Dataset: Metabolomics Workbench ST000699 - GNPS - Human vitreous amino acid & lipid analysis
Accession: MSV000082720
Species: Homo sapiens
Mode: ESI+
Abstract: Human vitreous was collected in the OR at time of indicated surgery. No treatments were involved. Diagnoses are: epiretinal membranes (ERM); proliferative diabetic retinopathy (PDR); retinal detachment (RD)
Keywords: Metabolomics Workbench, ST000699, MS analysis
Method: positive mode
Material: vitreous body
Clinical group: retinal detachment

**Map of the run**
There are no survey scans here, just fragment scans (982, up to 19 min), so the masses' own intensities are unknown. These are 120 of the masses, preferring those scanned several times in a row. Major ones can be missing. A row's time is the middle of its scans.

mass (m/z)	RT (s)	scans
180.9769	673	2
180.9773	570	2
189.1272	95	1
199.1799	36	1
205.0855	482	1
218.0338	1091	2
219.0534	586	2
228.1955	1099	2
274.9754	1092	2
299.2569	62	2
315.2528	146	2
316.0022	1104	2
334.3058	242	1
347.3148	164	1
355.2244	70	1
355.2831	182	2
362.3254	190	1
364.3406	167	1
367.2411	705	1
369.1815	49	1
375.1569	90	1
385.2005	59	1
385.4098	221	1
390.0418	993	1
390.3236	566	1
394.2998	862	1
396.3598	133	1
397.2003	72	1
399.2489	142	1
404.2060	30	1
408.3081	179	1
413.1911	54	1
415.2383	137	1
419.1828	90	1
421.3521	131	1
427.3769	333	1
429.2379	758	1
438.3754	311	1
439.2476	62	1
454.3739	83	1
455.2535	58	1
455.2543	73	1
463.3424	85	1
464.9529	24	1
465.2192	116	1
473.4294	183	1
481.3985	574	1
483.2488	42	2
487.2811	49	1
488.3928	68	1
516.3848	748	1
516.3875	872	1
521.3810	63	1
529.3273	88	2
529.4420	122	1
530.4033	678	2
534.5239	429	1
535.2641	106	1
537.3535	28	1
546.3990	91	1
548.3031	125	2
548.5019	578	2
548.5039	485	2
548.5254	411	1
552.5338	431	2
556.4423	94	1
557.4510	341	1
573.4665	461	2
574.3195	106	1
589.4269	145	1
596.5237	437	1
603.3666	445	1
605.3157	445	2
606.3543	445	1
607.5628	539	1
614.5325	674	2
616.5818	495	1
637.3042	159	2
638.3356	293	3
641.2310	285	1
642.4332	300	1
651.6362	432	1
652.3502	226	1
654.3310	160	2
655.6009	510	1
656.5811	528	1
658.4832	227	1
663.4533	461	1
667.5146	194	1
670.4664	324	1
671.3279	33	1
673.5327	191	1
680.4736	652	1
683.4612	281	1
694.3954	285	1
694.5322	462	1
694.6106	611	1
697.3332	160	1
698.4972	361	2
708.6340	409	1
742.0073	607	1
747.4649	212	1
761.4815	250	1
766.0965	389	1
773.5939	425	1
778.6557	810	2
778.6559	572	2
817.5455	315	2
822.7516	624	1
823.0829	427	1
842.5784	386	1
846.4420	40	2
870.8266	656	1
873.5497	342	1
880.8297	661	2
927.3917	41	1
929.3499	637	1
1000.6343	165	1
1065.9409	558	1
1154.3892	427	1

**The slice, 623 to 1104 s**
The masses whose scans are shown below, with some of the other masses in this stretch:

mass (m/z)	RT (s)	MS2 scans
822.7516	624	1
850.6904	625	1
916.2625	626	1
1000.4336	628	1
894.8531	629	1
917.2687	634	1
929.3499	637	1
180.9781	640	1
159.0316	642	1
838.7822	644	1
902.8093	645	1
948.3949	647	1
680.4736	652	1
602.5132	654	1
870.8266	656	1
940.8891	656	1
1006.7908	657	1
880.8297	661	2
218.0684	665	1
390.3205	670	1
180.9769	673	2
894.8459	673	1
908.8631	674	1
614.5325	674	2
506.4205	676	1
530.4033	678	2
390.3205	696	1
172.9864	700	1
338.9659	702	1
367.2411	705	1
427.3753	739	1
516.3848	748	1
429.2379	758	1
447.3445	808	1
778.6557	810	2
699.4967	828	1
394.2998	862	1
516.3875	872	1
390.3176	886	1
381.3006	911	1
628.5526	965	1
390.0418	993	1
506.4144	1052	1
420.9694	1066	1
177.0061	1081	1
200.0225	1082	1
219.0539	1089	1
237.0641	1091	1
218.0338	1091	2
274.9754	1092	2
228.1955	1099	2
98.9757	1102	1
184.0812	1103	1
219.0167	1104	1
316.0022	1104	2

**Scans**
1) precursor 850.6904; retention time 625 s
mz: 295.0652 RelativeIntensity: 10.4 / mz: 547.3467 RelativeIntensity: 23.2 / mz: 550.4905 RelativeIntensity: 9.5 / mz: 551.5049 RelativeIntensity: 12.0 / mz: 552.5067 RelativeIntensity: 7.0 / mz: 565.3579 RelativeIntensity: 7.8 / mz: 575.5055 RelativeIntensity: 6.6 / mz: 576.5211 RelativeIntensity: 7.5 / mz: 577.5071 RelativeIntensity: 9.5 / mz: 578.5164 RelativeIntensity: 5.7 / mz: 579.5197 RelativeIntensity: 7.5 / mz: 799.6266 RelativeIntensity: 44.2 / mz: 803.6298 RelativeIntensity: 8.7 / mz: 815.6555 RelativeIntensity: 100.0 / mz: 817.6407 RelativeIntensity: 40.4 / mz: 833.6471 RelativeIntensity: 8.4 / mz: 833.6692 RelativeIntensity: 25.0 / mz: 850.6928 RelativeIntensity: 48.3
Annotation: Neutral losses: NH3 to 833.6692, H2O + NH3 to 815.6555. Formula: undetermined. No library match.

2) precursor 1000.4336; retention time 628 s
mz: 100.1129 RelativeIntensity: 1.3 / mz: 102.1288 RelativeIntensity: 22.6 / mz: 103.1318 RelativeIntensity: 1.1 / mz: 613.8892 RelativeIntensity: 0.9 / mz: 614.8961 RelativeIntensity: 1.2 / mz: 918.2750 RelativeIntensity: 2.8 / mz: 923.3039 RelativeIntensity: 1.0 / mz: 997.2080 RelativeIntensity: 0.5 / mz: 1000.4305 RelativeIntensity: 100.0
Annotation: Low-mass fragments fit 102.1288 C6H16N+, 100.1129 C6H14N+. Formula: undetermined. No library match.

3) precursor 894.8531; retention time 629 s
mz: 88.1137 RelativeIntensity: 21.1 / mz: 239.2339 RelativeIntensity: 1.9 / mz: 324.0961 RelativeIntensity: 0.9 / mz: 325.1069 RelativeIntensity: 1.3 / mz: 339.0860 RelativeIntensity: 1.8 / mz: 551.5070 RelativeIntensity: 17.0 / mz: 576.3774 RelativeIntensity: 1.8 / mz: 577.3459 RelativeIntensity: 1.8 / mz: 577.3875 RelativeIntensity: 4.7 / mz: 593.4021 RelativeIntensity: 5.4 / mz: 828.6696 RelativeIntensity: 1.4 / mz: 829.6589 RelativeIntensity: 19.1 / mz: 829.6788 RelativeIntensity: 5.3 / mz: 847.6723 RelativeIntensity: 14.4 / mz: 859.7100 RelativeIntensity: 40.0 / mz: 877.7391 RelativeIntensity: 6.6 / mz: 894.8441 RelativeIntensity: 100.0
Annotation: Ion formula probably C56H112NO6+. This scan alone may not settle the call.

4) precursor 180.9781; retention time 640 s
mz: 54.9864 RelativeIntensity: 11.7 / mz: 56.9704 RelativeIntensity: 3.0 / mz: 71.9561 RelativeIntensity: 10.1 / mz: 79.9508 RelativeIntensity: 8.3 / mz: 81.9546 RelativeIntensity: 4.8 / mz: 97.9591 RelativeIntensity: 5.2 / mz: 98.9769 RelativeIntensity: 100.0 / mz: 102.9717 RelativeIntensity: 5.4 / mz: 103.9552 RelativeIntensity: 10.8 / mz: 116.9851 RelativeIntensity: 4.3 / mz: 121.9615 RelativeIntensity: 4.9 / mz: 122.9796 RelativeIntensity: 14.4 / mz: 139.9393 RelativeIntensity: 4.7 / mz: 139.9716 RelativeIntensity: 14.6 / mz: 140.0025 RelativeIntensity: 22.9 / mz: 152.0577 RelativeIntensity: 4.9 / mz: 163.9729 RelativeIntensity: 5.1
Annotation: Reads as inorganic or metal-containing ion.

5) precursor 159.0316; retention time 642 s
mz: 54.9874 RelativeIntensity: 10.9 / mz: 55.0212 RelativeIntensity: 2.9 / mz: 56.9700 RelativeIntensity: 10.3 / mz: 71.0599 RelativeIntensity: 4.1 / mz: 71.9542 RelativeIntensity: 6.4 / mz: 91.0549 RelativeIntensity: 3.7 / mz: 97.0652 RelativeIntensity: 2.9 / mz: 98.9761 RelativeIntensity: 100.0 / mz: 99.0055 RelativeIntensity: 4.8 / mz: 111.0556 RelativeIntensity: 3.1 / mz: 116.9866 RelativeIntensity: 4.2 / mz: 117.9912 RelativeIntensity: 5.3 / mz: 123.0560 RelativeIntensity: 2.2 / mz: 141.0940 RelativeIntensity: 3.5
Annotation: Reads as inorganic or metal-containing ion.

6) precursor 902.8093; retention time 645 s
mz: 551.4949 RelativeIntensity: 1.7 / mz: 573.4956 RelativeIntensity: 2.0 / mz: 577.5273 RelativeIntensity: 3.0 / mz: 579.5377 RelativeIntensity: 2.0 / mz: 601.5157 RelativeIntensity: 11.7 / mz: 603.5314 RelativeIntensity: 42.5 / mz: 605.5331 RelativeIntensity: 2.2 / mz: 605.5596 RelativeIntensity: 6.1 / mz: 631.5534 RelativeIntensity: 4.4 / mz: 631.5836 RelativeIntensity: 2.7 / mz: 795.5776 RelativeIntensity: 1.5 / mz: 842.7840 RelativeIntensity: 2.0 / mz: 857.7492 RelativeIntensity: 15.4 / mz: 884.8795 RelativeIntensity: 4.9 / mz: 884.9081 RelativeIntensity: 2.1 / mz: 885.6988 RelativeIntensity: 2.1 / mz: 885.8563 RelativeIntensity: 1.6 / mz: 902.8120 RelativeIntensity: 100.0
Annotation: Ion formula probably C57H108NO6+. This scan alone may not settle the call.

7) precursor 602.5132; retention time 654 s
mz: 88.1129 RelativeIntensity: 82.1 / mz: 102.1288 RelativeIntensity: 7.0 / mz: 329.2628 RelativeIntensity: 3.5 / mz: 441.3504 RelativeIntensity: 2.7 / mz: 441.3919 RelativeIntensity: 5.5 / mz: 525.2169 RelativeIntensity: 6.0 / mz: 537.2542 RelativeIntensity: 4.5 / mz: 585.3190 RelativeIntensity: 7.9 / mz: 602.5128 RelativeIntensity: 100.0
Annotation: Low-mass fragments fit 102.1288 C6H16N+, 88.1129 C5H14N+. Formula: undetermined. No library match.

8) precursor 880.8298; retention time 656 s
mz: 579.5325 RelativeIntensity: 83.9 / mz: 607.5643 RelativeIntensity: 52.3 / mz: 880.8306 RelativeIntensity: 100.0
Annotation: Ion C55H110NO6+, likely [M+NH4]+ of C55H106O6; structure open. Class: Glycerolipids.
Peak formulas, by exact mass: 579.5325: C37H71O4+ | 607.5643: C39H75O4+ | 880.8306: C55H110NO6+ (precursor)

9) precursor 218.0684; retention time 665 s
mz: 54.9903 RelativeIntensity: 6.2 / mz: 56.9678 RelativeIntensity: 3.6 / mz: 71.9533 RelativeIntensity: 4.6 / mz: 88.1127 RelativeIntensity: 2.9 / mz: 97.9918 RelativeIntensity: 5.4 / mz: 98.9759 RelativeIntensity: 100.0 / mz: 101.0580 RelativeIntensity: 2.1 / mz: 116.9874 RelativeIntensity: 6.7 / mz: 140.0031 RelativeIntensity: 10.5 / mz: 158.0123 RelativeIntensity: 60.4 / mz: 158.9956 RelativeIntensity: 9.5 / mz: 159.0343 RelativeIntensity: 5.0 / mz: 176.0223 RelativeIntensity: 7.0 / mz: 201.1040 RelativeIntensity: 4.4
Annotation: Likely calcium adduct ion: CaC7H16NO4+.

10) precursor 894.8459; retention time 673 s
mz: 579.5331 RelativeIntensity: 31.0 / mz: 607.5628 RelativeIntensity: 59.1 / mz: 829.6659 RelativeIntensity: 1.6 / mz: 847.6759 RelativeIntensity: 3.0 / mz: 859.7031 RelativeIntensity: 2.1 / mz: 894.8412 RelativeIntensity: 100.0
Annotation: triacylglycerol; TG 53:0; C56H108O6; [M+NH4]+.
Peak formulas, by exact mass: 579.5331: C37H71O4+ | 607.5628: C39H75O4+ | 894.8412: C56H112NO6+ (precursor)

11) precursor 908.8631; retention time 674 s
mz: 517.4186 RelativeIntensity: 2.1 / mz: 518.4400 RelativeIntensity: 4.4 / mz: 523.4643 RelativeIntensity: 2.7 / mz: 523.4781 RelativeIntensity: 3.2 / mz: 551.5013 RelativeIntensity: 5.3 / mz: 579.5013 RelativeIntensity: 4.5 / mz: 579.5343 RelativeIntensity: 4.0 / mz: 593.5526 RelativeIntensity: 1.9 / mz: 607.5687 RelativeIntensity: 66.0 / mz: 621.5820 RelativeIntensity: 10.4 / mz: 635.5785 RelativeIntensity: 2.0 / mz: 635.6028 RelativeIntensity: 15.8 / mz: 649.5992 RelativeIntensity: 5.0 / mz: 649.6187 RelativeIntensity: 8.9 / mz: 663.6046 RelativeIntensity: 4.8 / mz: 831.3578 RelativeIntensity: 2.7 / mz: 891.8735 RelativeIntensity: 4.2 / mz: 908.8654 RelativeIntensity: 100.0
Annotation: triacylglycerol; TG 54:0; C57H110O6; [M+NH4]+. Only the total of carbons and double bonds is known.
Peak formulas, by exact mass: 518.4400: C29H60NO6+ | 551.5013: C35H67O4+ | 579.5343: C37H71O4+ | 607.5687: C39H75O4+ | 621.5820: C40H77O4+ | 908.8654: C57H114NO6+ (precursor)

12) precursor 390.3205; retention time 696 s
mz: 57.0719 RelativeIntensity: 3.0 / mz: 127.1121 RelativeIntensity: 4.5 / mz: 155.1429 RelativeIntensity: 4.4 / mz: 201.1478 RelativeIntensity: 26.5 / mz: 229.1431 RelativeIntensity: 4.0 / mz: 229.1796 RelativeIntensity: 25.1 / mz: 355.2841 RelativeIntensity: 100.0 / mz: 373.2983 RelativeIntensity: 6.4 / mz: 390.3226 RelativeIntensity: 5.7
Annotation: Ion formula probably C21H44NO5+.
Peak formulas, by exact mass: 127.1121: C8H15O+ | 155.1429: C10H19O+ | 201.1478: C11H21O3+ loss of C10H23NO2 | 229.1796: C13H25O3+ loss of C8H19NO2 | 355.2841: C21H39O4+ loss of H2O + NH3 | 390.3226: C21H44NO5+ (precursor)

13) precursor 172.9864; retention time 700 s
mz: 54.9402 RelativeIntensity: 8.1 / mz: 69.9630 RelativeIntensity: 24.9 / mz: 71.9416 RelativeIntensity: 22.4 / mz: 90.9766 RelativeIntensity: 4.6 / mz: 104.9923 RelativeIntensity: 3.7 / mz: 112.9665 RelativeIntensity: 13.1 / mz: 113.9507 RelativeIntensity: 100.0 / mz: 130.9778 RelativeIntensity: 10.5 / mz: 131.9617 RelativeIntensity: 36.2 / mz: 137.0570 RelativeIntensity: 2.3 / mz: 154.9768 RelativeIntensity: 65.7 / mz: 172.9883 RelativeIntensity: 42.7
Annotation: Reads as inorganic or metal-containing ion.

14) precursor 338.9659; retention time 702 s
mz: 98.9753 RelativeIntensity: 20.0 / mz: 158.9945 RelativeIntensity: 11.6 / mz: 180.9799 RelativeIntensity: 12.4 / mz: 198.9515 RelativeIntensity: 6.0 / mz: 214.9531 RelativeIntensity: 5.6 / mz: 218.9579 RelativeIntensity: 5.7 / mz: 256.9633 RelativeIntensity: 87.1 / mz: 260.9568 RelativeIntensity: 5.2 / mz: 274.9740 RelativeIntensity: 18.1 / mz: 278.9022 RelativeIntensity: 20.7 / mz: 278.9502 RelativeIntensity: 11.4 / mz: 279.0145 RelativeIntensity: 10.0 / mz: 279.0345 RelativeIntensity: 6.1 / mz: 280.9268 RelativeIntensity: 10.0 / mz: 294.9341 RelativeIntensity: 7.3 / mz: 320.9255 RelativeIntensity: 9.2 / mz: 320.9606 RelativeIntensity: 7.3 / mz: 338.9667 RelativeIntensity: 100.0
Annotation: Reads as inorganic or metal-containing ion.

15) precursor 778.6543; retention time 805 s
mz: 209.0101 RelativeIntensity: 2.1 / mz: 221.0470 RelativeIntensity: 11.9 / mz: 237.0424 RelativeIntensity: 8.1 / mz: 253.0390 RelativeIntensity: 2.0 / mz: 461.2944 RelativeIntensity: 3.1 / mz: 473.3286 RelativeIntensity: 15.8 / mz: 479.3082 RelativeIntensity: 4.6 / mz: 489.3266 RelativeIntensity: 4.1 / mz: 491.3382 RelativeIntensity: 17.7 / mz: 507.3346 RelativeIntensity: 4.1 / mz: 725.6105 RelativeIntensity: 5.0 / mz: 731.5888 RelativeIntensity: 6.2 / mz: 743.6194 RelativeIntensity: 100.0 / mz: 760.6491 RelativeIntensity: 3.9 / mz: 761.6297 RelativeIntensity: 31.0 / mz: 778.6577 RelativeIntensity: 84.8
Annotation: Neutral losses: NH3 to 761.6297, H2O + NH3 to 743.6194. Formula: undetermined. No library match.

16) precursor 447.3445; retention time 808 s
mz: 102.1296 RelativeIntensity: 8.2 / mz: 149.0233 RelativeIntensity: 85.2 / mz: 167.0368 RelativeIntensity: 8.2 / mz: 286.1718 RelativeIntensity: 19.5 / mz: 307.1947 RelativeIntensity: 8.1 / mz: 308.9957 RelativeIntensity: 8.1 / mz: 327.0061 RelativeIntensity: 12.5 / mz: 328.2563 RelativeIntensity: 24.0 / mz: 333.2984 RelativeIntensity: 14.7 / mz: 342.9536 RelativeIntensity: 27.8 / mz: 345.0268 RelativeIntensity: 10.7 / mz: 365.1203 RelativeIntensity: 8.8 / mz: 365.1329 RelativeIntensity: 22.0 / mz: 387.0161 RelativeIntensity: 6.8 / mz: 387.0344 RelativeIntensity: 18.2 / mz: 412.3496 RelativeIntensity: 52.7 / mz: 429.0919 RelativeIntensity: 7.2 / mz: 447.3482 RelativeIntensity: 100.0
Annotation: Ion formula probably C28H47O4+.

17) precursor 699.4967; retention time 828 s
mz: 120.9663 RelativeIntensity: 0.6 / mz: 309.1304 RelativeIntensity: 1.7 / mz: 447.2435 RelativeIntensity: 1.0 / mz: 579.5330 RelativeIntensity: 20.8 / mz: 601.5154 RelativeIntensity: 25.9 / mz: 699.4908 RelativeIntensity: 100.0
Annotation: Ion C37H73NaO8P+, likely [M+Na]+ of C37H73O8P; structure open. Class: Glycerophospholipids.
Peak formulas, by exact mass: 579.5330: C35H72NaO4+ loss of C2HO4P | 601.5154: C37H70NaO4+ loss of H3PO4 | 699.4908: C37H73NaO8P+ (precursor)

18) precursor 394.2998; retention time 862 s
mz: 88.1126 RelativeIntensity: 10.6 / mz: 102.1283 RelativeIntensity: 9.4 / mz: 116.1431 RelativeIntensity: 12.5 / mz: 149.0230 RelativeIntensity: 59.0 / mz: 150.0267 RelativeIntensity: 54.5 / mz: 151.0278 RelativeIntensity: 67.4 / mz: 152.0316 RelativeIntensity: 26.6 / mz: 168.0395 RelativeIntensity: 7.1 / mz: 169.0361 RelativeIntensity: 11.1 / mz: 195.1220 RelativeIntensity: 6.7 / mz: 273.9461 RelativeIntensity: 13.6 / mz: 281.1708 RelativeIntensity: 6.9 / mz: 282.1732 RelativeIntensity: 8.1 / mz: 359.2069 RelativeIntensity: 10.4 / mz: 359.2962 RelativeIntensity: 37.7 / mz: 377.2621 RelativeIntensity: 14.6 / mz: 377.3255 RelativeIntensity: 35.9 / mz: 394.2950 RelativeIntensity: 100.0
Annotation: Low-mass fragments fit 168.0395 C6H6N3O3+, 116.1431 C7H18N+, 102.1283 C6H16N+, 88.1126 C5H14N+. Formula: undetermined. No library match.

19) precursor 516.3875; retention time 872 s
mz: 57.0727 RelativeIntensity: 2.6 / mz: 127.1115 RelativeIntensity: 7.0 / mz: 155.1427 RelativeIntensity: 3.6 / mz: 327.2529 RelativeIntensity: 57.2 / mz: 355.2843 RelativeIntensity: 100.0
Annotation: Ranked ion formulas (unconfirmed): C28H54NO7+ 0.59. Under C28H54NO7+: assigned product ions: 355.2843 C21H39O4+, 327.2529 C19H35O4+, 127.1115 C8H15O+. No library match.

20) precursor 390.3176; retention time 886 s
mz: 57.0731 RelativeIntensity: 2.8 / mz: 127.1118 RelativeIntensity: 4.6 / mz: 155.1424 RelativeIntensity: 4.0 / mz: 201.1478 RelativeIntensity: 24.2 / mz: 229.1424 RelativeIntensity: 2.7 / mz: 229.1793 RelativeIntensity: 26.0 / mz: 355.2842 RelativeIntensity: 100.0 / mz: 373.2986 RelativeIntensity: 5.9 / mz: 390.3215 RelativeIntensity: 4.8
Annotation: Ion formula probably C21H44NO5+.
Peak formulas, by exact mass: 127.1118: C8H15O+ | 201.1478: C11H21O3+ loss of C10H23NO2 | 229.1793: C13H25O3+ loss of C8H19NO2 | 355.2842: C21H39O4+ loss of H2O + NH3 | 390.3215: C21H44NO5+ (precursor)

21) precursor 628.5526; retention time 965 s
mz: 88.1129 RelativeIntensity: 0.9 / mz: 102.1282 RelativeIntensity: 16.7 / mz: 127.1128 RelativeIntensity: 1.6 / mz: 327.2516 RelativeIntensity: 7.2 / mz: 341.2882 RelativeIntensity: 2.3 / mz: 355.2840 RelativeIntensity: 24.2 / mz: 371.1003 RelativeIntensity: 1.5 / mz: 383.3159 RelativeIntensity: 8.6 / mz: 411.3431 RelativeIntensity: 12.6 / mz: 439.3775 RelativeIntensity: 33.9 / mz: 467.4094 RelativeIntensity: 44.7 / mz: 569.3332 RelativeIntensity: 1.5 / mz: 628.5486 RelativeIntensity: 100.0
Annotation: The ion is C37H74NO6+. Class: Glycerolipids.
Peak formulas, by exact mass: 327.2516: C19H35O4+ | 355.2840: C21H39O4+ | 383.3159: C23H43O4+ | 439.3775: C27H51O4+ loss of C10H23NO2 | 467.4094: C29H55O4+ loss of C8H19NO2 | 628.5486: C37H74NO6+ (precursor)

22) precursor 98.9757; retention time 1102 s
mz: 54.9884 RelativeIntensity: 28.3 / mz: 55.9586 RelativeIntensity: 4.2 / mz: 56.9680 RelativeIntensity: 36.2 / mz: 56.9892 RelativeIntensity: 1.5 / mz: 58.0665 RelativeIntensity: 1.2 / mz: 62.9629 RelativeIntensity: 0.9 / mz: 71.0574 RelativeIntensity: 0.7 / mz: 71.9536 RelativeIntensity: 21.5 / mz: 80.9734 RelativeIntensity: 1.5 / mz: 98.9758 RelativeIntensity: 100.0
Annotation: Reads as inorganic or metal-containing ion.

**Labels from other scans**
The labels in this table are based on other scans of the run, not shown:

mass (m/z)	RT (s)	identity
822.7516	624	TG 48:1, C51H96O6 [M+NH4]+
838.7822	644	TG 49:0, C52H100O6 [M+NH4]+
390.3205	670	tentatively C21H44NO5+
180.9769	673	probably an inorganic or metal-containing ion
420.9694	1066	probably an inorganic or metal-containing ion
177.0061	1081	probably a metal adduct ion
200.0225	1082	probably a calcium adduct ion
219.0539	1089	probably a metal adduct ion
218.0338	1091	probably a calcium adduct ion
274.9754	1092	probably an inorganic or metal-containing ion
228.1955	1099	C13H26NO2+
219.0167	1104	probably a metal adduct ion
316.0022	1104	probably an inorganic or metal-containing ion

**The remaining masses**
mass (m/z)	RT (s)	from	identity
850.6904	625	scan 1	not assigned
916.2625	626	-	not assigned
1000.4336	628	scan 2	not assigned
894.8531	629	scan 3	tentatively C56H112NO6+
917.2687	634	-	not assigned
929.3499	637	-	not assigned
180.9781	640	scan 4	probably an inorganic or metal-containing ion
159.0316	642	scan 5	probably an inorganic or metal-containing ion
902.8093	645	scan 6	tentatively C57H108NO6+
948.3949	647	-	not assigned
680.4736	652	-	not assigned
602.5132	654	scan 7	not assigned
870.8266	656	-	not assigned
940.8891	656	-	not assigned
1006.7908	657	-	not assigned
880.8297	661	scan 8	probably C55H106O6 [M+NH4]+
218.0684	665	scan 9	probably a calcium adduct ion
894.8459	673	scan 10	TG 53:0, C56H108O6 [M+NH4]+
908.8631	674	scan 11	TG 54:0, C57H110O6 [M+NH4]+
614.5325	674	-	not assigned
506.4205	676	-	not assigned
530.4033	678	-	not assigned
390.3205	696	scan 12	tentatively C21H44NO5+
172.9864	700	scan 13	probably an inorganic or metal-containing ion
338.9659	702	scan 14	probably an inorganic or metal-containing ion
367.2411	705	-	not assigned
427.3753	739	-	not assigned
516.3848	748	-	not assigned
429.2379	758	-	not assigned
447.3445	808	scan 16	tentatively C28H47O4+
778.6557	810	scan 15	not assigned
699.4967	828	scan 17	probably C37H73O8P [M+Na]+
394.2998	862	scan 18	not assigned
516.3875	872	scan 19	not assigned
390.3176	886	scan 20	tentatively C21H44NO5+
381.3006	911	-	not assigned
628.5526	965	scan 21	C37H74NO6+
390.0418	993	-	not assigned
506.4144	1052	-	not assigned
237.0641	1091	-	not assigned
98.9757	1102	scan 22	probably an inorganic or metal-containing ion
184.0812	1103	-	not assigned